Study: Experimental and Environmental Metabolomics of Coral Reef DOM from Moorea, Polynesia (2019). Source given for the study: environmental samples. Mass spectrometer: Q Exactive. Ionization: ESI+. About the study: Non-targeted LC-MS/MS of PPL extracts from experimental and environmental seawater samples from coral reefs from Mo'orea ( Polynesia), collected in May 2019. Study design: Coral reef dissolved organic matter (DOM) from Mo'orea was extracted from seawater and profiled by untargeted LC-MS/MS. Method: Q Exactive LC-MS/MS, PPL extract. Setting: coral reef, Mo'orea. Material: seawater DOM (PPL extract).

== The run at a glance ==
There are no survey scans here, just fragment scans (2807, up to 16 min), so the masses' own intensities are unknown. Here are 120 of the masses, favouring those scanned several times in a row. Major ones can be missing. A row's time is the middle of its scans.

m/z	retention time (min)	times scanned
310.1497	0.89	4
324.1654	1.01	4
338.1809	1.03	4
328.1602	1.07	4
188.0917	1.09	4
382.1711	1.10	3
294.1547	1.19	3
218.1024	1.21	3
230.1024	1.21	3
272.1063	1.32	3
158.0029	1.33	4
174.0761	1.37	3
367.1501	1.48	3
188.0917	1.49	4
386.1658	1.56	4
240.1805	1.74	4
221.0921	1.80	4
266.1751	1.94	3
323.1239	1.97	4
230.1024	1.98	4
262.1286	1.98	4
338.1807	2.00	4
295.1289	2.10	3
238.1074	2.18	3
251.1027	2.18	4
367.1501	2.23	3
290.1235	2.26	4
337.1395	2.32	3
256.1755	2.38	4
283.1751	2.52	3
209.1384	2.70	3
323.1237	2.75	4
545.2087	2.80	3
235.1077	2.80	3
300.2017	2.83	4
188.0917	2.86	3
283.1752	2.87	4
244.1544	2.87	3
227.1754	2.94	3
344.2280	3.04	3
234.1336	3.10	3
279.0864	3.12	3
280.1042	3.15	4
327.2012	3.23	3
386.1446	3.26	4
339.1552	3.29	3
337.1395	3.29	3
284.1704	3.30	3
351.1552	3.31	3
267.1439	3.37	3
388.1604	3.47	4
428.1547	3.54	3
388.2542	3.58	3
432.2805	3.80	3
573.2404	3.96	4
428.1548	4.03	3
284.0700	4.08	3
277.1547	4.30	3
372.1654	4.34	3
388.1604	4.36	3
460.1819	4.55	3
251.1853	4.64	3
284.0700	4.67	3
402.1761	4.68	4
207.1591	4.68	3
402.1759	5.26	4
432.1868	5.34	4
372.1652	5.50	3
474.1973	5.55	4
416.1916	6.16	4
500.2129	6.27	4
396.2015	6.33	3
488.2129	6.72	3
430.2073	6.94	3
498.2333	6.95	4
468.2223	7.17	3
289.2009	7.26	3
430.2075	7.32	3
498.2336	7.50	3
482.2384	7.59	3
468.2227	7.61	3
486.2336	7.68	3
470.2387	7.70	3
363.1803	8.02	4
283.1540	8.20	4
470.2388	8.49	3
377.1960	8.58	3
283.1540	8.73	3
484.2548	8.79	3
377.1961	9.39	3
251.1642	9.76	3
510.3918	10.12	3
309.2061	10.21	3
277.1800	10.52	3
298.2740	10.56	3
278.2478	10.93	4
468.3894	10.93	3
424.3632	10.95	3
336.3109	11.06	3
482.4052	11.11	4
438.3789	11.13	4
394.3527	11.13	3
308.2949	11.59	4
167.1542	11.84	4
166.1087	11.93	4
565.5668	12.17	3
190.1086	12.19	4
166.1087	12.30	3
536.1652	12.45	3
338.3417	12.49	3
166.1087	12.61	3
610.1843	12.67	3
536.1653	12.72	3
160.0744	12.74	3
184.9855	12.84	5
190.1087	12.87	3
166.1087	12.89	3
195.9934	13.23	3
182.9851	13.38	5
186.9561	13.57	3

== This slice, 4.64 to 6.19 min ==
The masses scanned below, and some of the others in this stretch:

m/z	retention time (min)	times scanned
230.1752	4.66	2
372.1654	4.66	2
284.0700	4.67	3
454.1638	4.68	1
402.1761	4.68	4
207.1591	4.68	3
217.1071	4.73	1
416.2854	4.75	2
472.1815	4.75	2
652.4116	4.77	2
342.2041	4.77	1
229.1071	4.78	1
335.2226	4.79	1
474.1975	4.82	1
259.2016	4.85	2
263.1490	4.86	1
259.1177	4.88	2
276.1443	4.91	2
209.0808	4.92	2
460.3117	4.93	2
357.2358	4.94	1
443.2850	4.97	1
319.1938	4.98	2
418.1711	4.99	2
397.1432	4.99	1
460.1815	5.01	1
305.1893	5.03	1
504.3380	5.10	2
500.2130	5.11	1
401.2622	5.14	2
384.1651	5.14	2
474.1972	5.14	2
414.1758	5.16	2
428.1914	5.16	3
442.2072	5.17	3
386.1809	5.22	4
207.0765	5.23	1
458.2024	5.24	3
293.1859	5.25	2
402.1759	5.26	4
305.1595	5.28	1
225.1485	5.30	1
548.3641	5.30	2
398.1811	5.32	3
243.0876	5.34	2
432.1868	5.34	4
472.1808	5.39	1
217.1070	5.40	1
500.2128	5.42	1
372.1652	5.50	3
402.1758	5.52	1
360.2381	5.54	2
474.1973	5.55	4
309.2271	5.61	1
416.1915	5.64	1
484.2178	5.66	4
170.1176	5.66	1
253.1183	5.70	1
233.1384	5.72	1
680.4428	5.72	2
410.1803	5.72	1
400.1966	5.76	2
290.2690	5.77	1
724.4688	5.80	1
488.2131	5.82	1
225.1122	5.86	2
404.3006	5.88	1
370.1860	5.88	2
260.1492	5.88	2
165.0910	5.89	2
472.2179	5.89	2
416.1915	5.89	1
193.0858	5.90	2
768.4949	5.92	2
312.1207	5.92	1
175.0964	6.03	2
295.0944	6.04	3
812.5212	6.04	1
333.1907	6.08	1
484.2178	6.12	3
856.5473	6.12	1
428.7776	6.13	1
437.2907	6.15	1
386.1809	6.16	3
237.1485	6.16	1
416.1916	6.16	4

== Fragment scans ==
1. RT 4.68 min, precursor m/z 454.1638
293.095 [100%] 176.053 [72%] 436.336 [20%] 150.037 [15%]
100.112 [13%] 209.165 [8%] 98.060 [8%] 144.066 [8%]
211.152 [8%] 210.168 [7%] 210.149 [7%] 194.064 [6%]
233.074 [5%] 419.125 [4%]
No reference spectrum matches. Tentative formulas, best first: C20H28N3O7S+, score 0.70. The first would be C20H27N3O7S as [M+H]+. Fragments with one fitting formula: 144.066 C6H10NO3+, 100.112 C6H14N+, 98.060 C5H8NO+.

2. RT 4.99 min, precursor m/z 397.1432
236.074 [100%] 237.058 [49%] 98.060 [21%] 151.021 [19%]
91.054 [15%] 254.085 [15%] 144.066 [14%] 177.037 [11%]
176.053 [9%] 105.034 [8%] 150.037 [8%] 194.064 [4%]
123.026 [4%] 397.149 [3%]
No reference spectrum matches. Tentative formulas, best first: C18H25N2O6S+, score 0.26. Fragments with one fitting formula: 144.066 C6H10NO3+, 98.060 C5H8NO+, 91.054 C7H7+.

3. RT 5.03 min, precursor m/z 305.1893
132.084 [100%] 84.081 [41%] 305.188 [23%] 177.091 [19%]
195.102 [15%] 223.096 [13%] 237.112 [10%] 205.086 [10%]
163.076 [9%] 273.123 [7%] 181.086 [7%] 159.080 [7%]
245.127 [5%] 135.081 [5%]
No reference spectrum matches. No confident formula. Fragments with one fitting formula: 135.081 C9H11O+, 84.081 C5H10N+.

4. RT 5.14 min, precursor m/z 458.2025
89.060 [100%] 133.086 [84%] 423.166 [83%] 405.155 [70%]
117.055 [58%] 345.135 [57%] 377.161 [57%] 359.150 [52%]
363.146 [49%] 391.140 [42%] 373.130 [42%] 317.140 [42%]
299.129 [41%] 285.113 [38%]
Composition C21H32NO10+; not identified further. Estimated probability 0.99.

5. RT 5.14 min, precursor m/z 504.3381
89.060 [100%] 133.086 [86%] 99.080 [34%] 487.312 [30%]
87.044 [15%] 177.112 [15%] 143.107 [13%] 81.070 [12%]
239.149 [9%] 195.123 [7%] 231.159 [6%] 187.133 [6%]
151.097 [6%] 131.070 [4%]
Ion C22H50NO11+, likely [M+NH4]+ of C22H46O11; structure open. Estimated probability 1.00. Likely class: Organooxygen compounds.

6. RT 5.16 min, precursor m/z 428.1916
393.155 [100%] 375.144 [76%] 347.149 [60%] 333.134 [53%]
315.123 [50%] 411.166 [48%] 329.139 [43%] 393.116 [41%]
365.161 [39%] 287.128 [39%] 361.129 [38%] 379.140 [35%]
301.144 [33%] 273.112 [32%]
Ion C20H30NO9+, likely [M+NH4]+ of C20H26O9; structure open. Estimated probability 0.98.

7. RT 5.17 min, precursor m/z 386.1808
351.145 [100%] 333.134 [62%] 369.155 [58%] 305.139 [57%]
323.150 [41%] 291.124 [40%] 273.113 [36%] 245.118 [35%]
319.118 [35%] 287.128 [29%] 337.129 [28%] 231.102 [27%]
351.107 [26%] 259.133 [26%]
Ion C18H28NO8+, likely [M+NH4]+ of C18H24O8; structure open. Estimated probability 0.99.

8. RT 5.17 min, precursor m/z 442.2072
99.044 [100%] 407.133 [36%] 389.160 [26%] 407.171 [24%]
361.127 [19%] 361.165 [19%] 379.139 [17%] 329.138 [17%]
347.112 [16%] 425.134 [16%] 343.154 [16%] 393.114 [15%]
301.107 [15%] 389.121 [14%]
Ion C21H32NO9+, likely [M+NH4]+ of C21H28O9; structure open. Estimated probability 0.96.

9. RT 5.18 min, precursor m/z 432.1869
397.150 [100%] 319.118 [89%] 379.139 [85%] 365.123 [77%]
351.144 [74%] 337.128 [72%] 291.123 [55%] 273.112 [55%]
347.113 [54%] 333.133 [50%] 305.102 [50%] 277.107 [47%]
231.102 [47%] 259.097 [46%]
Ion C19H30NO10+, likely [M+NH4]+ of C19H26O10; structure open. Estimated probability 0.93.

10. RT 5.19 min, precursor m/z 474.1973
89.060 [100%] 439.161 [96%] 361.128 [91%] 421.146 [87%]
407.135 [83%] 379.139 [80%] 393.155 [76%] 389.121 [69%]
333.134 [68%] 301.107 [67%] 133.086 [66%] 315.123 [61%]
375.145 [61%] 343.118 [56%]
Composition C21H32NO11+; not identified further. Estimated probability 0.93.

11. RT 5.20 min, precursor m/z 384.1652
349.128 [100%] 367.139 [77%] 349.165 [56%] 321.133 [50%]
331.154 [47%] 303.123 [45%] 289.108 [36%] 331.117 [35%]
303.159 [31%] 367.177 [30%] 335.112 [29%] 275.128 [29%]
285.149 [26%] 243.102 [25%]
Ion C18H26NO8+, likely [M+NH4]+ of C18H22O8; structure open. Estimated probability 0.98.

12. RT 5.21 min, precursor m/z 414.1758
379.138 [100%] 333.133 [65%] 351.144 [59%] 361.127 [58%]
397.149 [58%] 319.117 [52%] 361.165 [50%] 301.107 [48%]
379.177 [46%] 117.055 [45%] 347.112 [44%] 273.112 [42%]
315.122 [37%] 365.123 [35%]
Ion C19H28NO9+, likely [M+NH4]+ of C19H24O9; structure open. Estimated probability 0.95.

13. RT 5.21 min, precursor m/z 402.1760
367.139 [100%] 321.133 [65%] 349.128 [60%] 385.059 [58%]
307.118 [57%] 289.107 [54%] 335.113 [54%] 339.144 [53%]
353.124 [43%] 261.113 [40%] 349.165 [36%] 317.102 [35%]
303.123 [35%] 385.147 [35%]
Composition C18H28NO9+; not identified further. Estimated probability 1.00.

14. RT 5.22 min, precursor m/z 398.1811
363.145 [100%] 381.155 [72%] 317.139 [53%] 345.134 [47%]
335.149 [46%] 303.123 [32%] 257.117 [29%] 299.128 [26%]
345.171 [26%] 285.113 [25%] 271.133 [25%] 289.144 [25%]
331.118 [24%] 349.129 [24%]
Composition C19H28NO8+; not identified further. Estimated probability 1.00.

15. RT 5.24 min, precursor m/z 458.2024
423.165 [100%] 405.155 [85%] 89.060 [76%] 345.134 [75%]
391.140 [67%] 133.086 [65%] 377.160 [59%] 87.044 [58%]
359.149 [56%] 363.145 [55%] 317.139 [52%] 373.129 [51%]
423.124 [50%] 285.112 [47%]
Composition C21H32NO10+; not identified further. Estimated probability 0.99.

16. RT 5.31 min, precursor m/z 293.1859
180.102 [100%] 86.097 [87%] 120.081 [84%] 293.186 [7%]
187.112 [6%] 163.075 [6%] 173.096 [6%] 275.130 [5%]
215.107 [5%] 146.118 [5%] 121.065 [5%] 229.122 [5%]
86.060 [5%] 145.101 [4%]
[M+H]+ of C16H24N2O3; a weak lead is COC(=O)C(Cc1ccccc1)NC(=O)C(N)CC(C)C or something close to it. Estimated probability 0.52.
Ranked candidates for C16H24N2O3 [M+H]+: COC(=O)C(Cc1ccccc1)NC(=O)C(N)CC(C)C 0.39; other 0.61

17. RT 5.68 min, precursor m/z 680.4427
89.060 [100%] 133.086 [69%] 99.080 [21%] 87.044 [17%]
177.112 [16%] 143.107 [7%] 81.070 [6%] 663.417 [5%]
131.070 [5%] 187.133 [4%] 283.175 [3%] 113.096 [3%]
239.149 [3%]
Ion C30H66NO15+, likely [M+NH4]+ of C30H62O15; structure open. Estimated probability 0.85. Likely class: Organooxygen compounds.
Ranked candidates for C30H62O15 [M+NH4]+: CCOCCOCCOCCOCCOCCOCCOCCOCCOCCOCCOCCOCCOCCOCCO 0.43; OCCOCCOCCOCCOCCOCCOCCCCOCCOCCOCCOCCOCCOCCOCCO 0.17; other 0.40

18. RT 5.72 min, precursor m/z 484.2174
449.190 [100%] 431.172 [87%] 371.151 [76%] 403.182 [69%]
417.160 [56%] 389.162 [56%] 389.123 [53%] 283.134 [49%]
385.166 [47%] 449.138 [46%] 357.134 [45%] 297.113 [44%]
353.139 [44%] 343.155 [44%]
Ion C23H34NO10+, likely [M+NH4]+ of C23H30O10; structure open.

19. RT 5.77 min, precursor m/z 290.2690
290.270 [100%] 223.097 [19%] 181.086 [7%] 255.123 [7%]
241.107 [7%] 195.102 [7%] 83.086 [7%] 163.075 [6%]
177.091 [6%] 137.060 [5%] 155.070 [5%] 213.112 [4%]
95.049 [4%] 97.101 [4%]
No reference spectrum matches. No confident formula. Fragments with one fitting formula: 83.086 C6H11+.

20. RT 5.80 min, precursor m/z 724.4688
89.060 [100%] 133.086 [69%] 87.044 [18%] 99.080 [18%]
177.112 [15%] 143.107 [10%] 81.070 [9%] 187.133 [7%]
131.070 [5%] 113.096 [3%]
Tentative composition C32H70NO16+. Estimated probability 0.59.
Ranked candidates for C32H66O16 [M+NH4]+: OCCOCCOCCOCCOCCOCCOCCOCCCCOCCOCCOCCOCCOCCOCCOCCO (in silico) 0.11; CCOCCOCCOCCOCCOCCOCCOCCOCCOCCOCCOCCOCCOCCOCCOCCO 0.04; other 0.85

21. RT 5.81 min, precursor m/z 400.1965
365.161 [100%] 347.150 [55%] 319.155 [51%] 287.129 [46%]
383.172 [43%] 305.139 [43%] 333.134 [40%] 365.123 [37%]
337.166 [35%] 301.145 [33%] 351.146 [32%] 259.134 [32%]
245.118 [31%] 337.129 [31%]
Ion C19H30NO8+, likely [M+NH4]+ of C19H26O8; structure open. Estimated probability 0.94.

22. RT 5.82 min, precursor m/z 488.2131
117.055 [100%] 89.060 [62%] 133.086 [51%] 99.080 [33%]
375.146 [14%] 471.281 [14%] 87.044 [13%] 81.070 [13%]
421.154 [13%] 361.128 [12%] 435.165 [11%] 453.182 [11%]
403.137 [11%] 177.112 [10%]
Ion C22H34NO11+, likely [M+NH4]+ of C22H30O11; structure open. This scan alone may not settle the call. Estimated probability 0.88.

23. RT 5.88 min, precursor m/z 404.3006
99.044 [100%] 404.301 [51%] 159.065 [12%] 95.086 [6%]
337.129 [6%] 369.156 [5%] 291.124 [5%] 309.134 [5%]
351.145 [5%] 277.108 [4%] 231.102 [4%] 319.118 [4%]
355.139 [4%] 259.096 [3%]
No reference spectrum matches. Tentative formulas, best first: C21H42NO6+, score 0.40. Fragments with one fitting formula: 159.065 C7H11O4+, 99.044 C5H7O2+, 95.086 C7H11+.

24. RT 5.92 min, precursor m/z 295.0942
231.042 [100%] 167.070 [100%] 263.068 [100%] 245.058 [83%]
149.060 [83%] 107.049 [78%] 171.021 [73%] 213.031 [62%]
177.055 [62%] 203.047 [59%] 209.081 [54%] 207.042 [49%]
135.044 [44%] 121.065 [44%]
Probably not a sample metabolite as such: calcium adduct ion, CaC9H21NO7+. Estimated probability 0.56.

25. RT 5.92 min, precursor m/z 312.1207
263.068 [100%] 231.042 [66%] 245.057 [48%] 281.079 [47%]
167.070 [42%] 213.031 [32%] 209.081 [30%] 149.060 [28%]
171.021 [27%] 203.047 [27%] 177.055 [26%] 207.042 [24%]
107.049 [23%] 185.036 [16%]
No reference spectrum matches. Tentative formulas, best first: C16H19NNaO4+, score 0.47; C11H23NO7P+, score 0.11. Precursor loses CH5N to 281.079. Fragments with one fitting formula: 167.070 C9H11O3+, 107.049 C7H7O+.

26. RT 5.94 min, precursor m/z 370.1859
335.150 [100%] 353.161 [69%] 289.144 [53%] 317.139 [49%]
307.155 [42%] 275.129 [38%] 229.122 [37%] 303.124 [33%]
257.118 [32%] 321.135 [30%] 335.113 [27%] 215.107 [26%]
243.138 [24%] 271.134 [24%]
Ion C18H28NO7+, likely [M+NH4]+ of C18H24O7; structure open. Estimated probability 0.96.

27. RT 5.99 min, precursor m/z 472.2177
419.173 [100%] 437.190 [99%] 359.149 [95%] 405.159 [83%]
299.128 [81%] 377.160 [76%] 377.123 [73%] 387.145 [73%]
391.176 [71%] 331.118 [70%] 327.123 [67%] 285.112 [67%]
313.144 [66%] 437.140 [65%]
Ion C22H34NO10+, likely [M+NH4]+ of C22H30O10; structure open.

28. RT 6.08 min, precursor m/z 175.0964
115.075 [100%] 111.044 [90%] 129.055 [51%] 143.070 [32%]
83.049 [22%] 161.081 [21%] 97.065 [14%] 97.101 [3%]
Likely Dimethyl adipate, COC(=O)CCCCC(=O)OC (C8H14O4, [M+H]+). Estimated probability 0.75. Likely class: Fatty Acyls.
Ranked candidates for C8H14O4 [M+H]+: Dimethyl adipate, COC(=O)CCCCC(=O)OC 0.75; other 0.25

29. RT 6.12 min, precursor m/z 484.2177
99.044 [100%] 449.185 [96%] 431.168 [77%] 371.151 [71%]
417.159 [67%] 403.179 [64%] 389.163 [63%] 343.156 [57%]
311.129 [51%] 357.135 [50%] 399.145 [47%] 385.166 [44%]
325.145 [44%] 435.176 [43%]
Ion C23H34NO10+, likely [M+NH4]+ of C23H30O10; structure open.

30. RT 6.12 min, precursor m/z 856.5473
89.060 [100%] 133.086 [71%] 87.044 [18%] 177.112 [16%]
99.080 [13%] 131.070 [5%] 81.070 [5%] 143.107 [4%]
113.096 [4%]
Tentative composition C38H82NO19+. Estimated probability 0.66.
Ranked candidates for C38H78O19 [M+NH4]+: CCC(CO)(COCCOCCOCCOCCOCCOCCOCCOCCO)COCCOCCOCCOCCOCCOCCOCCOCCO (in silico) 0.08; OCCOCCOCCOCCOCCOCCOCCOCCOCCCCOCCOCCOCCOCCOCCOCCOCCOCCOCCO 0.04; other 0.88

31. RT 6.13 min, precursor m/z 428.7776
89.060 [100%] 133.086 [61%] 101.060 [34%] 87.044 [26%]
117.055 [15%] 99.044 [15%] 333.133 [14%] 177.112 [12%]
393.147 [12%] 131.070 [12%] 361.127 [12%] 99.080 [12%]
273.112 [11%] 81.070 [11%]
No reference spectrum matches. No confident formula. Fragments with one fitting formula: 133.086 C6H13O3+, 117.055 C5H9O3+, 101.060 C5H9O2+, 89.060 C4H9O2+, 87.044 C4H7O2+.

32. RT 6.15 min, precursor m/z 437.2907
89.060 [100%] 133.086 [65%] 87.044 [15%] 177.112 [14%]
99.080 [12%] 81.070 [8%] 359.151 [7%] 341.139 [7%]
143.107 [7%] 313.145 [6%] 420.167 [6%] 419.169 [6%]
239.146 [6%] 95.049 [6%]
Tentative composition C25H41O6+. Estimated probability 0.66.

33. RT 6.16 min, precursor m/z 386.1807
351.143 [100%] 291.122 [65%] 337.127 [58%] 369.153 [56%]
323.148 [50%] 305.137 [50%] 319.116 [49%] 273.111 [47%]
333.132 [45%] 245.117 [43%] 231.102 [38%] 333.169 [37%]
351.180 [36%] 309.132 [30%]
Composition C18H28NO8+; not identified further.

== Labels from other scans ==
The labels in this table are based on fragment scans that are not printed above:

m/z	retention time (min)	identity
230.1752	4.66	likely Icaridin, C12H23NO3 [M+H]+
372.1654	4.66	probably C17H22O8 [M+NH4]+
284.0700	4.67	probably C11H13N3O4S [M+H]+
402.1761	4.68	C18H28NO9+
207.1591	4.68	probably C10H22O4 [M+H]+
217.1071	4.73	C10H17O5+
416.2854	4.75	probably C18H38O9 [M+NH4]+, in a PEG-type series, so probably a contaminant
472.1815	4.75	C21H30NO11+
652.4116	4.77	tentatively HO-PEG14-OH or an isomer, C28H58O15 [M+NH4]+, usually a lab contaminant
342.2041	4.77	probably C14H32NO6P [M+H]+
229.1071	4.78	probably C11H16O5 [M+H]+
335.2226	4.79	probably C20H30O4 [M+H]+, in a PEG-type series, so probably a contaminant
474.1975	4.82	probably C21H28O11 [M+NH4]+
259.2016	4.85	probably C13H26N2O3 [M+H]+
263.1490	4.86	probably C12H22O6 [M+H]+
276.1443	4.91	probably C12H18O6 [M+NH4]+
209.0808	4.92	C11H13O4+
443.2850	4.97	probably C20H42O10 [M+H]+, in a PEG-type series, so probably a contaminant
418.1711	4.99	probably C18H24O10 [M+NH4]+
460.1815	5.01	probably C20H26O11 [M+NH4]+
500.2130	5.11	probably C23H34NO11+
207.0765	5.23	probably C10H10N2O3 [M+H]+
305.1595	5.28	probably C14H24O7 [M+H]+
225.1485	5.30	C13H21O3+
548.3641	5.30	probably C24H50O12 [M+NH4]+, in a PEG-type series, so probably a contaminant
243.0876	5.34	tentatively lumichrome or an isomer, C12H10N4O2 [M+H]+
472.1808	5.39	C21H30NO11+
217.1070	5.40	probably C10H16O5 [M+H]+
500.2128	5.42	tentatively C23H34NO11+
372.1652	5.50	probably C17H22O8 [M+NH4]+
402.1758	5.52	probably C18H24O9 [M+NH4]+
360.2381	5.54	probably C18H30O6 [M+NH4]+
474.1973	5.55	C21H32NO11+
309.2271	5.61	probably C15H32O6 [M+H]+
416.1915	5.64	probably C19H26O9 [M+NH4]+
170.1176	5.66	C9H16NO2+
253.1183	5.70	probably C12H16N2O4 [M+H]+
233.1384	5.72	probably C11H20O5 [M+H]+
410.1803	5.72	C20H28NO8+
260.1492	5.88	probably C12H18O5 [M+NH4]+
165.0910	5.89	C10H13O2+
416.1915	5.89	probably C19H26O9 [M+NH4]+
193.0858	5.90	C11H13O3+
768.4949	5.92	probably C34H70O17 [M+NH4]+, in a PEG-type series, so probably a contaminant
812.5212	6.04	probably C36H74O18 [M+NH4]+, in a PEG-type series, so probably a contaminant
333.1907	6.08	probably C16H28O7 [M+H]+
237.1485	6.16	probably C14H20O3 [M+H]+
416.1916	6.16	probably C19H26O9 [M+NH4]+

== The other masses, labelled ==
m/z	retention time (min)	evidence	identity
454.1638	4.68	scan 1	unknown
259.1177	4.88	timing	probably [M+H]+ of the molecule that gives 276.1443 (C12H18O6)
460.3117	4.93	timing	probably [M+NH4]+ of the molecule that gives 443.2850 (C20H42O10), in a PEG-type series, so probably a contaminant
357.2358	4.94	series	probably a PEG-type polymer or detergent, one of a series 44.026 Da apart in neutral mass
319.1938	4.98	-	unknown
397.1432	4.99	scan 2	unknown
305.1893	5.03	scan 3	unknown
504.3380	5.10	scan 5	probably C22H46O11 [M+NH4]+, in a PEG-type series, so probably a contaminant
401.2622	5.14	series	probably a PEG-type polymer or detergent, one of a series 44.026 Da apart in neutral mass
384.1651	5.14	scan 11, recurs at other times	probably C18H22O8 [M+NH4]+ (perhaps background, or a peak's tail)
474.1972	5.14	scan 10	C21H32NO11+
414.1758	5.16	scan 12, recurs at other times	probably C19H24O9 [M+NH4]+ (perhaps background, or a peak's tail)
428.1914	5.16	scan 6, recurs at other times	probably C20H26O9 [M+NH4]+ (perhaps background, or a peak's tail)
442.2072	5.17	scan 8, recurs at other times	probably C21H28O9 [M+NH4]+ (perhaps background, or a peak's tail)
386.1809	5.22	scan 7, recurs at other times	probably C18H24O8 [M+NH4]+ (perhaps background, or a peak's tail)
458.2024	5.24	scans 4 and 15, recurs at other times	C21H32NO10+ (perhaps background, or a peak's tail)
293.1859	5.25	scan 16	tentatively COC(=O)C(Cc1ccccc1)NC(=O)C(N)CC(C)C or an isomer, C16H24N2O3 [M+H]+
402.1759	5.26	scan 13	C18H28NO9+
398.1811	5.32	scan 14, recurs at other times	C19H28NO8+ (perhaps background, or a peak's tail)
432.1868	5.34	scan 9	probably C19H26O10 [M+NH4]+
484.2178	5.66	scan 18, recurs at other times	probably C23H30O10 [M+NH4]+ (perhaps background, or a peak's tail)
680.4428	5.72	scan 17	probably C30H62O15 [M+NH4]+, in a PEG-type series, so probably a contaminant
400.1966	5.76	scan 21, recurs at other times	probably C19H26O8 [M+NH4]+ (perhaps background, or a peak's tail)
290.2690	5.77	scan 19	unknown
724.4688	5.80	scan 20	tentatively C32H70NO16+, in a PEG-type series, so probably a contaminant
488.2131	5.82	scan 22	probably C22H30O11 [M+NH4]+
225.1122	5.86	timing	probably [M+H-H2O]+ of the molecule that gives 260.1492 (C12H18O5)
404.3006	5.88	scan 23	unknown
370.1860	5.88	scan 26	probably C18H24O7 [M+NH4]+
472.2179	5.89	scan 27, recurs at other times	probably C22H30O10 [M+NH4]+ (perhaps background, or a peak's tail)
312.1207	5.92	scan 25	unknown
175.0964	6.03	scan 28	likely Dimethyl adipate, C8H14O4 [M+H]+, usually a lab contaminant
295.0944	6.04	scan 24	probably a calcium adduct ion
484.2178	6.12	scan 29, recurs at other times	probably C23H30O10 [M+NH4]+ (perhaps background, or a peak's tail)
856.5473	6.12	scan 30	tentatively C38H82NO19+, in a PEG-type series, so probably a contaminant
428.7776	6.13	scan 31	unknown
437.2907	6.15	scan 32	tentatively C25H41O6+
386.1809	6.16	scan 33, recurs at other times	probably C18H28NO8+ (perhaps background, or a peak's tail)

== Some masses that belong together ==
- At 4.91 min, 2 masses probably come from one molecule, C12H18O6: 276.1443 [M+NH4]+ and 259.1177 [M+H]+.
- At 4.97 min, 2 masses probably come from one molecule, C20H42O10, in a PEG-type series, so probably a contaminant: 443.2850 [M+H]+ and 460.3117 [M+NH4]+.
- At 5.88 min, 2 masses probably come from one molecule, C12H18O5: 260.1492 [M+NH4]+ and 225.1122 [M+H-H2O]+.